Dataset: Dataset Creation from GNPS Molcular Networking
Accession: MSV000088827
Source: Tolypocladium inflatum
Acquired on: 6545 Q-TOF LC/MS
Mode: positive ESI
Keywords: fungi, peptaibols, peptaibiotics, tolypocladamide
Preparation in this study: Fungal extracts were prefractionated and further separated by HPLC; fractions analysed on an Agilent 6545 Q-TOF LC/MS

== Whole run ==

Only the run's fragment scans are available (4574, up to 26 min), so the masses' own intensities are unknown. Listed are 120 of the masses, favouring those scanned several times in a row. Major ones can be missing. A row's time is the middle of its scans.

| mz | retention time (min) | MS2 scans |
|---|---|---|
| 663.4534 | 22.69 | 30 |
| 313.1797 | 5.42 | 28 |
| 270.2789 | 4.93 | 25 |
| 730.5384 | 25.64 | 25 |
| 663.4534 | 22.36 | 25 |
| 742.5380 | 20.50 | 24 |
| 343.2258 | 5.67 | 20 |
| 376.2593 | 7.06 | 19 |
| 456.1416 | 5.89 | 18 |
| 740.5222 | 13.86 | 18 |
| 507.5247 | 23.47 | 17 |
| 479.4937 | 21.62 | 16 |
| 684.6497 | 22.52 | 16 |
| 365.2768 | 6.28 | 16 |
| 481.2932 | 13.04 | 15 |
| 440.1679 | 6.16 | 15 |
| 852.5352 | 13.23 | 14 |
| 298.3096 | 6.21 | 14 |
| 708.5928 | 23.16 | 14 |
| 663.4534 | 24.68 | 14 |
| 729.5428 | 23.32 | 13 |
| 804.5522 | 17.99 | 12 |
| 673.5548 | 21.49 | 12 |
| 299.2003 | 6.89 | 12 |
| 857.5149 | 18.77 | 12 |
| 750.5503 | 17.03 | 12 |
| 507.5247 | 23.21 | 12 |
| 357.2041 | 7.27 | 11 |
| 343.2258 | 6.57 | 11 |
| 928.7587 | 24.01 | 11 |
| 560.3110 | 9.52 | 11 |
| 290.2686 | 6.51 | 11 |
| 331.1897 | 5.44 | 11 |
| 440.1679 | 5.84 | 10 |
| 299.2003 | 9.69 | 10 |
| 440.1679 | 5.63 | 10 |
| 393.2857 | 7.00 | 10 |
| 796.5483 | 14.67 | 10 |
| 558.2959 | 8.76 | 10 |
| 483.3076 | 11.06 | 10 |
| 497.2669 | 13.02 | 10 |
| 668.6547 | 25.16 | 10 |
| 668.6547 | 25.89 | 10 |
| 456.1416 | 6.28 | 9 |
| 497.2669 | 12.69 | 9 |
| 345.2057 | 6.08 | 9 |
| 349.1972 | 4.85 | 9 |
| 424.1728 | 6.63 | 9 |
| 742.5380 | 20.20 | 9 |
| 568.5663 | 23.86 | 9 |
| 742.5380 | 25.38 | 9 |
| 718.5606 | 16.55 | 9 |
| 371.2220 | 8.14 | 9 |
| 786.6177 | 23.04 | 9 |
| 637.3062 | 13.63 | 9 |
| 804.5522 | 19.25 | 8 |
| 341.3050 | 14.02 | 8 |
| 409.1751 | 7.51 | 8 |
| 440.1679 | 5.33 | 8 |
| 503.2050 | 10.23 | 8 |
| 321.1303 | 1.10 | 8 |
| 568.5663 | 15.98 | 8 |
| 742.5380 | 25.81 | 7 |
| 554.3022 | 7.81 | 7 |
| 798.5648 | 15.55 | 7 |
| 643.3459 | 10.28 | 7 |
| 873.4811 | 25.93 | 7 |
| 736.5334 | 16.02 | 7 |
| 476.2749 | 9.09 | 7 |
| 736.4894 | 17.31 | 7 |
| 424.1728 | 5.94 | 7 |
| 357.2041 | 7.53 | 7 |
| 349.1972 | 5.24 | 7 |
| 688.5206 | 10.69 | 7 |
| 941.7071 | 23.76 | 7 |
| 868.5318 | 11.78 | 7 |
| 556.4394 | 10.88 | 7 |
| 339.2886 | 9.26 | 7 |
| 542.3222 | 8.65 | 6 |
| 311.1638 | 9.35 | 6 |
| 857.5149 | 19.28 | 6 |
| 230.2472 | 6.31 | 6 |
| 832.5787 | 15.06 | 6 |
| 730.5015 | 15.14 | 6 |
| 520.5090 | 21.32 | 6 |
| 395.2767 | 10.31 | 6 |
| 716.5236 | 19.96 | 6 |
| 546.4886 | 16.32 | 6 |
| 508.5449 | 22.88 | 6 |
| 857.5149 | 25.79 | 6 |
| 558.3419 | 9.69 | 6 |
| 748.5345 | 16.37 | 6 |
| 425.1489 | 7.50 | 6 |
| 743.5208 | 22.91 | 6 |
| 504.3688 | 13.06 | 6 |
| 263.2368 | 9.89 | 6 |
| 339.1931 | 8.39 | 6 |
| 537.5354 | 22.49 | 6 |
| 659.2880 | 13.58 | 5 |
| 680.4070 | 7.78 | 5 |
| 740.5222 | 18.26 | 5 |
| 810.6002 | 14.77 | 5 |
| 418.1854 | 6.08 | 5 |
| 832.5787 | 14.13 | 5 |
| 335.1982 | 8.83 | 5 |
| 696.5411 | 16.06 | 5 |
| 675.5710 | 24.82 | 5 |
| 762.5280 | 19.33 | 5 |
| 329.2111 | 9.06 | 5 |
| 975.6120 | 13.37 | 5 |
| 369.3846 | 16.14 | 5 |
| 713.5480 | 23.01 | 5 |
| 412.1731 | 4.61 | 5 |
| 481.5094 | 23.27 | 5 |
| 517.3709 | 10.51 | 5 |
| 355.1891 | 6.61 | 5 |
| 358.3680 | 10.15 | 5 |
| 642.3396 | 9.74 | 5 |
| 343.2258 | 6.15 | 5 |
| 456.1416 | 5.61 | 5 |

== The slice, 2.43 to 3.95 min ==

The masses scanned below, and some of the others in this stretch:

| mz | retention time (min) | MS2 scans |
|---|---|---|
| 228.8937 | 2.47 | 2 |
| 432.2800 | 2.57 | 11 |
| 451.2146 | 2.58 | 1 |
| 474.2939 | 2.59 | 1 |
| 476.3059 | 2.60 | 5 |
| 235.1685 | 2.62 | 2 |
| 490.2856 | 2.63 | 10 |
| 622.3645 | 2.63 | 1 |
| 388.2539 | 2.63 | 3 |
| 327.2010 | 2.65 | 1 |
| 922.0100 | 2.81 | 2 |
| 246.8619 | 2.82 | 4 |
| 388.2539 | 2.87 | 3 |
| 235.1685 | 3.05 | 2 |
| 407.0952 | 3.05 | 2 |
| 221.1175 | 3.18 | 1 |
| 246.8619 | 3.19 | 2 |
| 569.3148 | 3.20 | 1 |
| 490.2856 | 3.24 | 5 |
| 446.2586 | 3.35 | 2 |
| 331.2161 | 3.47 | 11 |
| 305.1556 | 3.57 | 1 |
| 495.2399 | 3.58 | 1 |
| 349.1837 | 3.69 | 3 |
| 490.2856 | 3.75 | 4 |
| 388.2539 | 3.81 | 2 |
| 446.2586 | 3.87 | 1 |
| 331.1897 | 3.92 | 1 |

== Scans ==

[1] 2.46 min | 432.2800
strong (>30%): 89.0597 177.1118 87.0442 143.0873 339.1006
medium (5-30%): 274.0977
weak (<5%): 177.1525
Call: Ion formula probably C18H42NO10+. Estimated probability 0.73.
Annotated peaks:
  m/z 177.1118 C8H17O4+
  m/z 89.0597 C4H9O2+
  m/z 87.0442 C4H7O2+

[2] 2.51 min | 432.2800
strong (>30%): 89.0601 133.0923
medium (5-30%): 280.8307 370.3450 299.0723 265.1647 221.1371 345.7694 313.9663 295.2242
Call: Ion formula probably C18H42NO10+. This scan alone may not settle the call. Some main peaks are unassigned, so the spectrum may be mixed.

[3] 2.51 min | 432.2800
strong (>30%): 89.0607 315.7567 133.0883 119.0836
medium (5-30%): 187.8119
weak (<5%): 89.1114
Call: Ion formula C18H42NO10+; adduct and structure open. This scan alone may not settle the call. Estimated probability 0.96.
Annotated peaks:
  m/z 89.0607 C4H9O2+

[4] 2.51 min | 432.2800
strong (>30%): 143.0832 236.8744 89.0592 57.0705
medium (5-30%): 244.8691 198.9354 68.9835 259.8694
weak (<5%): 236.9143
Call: Ion formula probably C18H42NO10+. This scan alone may not settle the call. Some main peaks are unassigned, so the spectrum may be mixed.

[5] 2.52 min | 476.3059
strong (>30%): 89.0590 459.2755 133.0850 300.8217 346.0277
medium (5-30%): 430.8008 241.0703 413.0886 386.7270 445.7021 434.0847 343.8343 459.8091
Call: Tentatively decaethylene glycol, OCCOCCOCCOCCOCCOCCOCCOCCOCCOCCO (C20H42O11, [M+NH4]+).

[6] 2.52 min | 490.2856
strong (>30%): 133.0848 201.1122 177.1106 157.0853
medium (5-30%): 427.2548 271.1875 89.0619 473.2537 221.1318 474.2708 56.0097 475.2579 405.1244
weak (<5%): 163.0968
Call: Ion formula probably C20H44NO12+. This scan alone may not settle the call.

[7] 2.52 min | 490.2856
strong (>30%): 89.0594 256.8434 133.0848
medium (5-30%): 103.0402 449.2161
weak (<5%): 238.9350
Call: Ion formula probably C20H44NO12+. This scan alone may not settle the call.

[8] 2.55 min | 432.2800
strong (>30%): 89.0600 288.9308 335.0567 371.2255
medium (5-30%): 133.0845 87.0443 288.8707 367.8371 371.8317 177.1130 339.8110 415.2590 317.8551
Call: Ion formula probably C18H42NO10+. This scan alone may not settle the call.

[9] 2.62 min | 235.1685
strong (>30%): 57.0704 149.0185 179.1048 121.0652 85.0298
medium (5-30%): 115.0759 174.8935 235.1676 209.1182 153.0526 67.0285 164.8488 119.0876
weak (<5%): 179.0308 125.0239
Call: Mass differences fit C4H8 to 179.1048. By mass alone: 121.0652 C8H9O+. No confident formula. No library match.

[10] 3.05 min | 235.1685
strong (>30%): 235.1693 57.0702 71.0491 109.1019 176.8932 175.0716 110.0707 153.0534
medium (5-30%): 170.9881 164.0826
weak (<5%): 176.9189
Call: By mass alone: 71.0491 C4H7O+, 57.0702 C4H9+. No confident formula. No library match.

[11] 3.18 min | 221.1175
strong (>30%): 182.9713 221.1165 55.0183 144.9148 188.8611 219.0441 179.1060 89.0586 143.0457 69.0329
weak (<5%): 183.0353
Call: Mass differences fit C2H2O to 179.1060. By mass alone: 55.0183 C3H3O+. No confident formula. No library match.

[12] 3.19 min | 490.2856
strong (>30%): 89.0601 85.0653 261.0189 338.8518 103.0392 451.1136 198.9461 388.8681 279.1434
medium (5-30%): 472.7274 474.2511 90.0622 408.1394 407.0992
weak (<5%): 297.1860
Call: Ion formula probably C20H44NO12+. This scan alone may not settle the call.

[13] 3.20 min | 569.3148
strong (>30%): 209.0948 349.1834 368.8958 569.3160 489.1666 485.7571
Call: [M+Na]+ of C24H50O13; a weak lead is dodecaethylene glycol, OCCOCCOCCOCCOCCOCCOCCOCCOCCOCCOCCOCCO or something close to it. This ion alone may not settle the call. Estimated probability 0.69.
Annotated peaks:
  m/z 569.3160 C24H50NaO13+ (precursor)
  m/z 349.1834 C14H30NaO8+

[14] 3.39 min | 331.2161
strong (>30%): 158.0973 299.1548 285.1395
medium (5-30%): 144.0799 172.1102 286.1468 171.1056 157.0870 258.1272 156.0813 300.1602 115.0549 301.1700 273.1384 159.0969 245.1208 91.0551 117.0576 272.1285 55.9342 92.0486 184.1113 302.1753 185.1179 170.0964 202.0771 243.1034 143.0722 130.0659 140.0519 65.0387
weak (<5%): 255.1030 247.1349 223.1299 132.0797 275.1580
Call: Ion formula probably C23H27N2+. This scan alone may not settle the call.

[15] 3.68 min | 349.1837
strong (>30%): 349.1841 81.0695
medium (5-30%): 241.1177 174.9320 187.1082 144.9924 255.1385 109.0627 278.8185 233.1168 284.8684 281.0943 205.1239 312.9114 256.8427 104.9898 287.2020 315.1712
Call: Ion formula probably C14H30NaO8+. This ion alone may not settle the call.

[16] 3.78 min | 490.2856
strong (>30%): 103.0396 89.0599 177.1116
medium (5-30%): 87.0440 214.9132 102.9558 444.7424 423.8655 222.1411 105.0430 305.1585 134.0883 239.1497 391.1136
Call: Ion formula probably C20H44NO12+. Estimated probability 0.79.
Annotated peaks:
  m/z 239.1497 C10H23O6+
  m/z 222.1411 C17H18+•
  m/z 177.1116 C8H17O4+
  m/z 103.0396 C4H7O3+
  m/z 89.0599 C4H9O2+
  m/z 87.0440 C4H7O2+

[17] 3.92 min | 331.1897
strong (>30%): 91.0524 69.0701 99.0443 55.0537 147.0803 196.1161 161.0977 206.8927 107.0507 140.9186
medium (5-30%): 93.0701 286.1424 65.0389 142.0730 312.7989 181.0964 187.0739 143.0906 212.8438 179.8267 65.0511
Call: By mass alone: 99.0443 C5H7O2+, 93.0701 C7H9+, 69.0701 C5H9+, 65.0389 C5H5+. No confident formula. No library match.

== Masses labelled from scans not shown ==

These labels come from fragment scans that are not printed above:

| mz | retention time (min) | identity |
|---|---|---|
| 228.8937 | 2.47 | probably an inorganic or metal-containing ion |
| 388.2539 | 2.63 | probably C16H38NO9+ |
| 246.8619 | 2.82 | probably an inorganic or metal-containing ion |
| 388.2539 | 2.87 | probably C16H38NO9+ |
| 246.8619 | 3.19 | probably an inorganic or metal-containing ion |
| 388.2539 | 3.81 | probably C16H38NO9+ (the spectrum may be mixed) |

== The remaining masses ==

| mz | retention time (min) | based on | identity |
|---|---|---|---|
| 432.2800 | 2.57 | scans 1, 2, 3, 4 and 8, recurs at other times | tentatively C18H42NO10+ (perhaps background, or a peak's tail) |
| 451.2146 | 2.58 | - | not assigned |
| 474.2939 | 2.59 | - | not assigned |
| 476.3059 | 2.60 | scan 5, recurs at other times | tentatively decaethylene glycol, C20H42O11 [M+NH4]+, usually a lab contaminant (perhaps background, or a peak's tail) |
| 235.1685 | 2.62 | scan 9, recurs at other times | not assigned (perhaps background, or a peak's tail) |
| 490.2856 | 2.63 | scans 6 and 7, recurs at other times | tentatively C20H44NO12+ (perhaps background, or a peak's tail) |
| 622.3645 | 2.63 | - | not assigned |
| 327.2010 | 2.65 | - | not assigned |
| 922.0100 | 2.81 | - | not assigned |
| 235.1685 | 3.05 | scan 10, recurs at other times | not assigned (perhaps background, or a peak's tail) |
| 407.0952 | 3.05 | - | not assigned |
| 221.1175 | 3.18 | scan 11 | not assigned |
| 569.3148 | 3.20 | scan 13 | tentatively dodecaethylene glycol or an isomer, C24H50O13 [M+Na]+, usually a lab contaminant |
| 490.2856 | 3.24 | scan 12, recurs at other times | tentatively C20H44NO12+ (perhaps background, or a peak's tail) |
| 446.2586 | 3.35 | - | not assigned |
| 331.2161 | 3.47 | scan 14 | tentatively C23H27N2+ |
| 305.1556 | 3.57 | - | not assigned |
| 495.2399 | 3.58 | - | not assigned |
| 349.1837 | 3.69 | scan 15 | tentatively C14H30NaO8+ |
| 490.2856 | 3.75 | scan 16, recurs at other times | tentatively C20H44NO12+ (perhaps background, or a peak's tail) |
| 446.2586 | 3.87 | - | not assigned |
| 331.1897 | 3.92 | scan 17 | not assigned |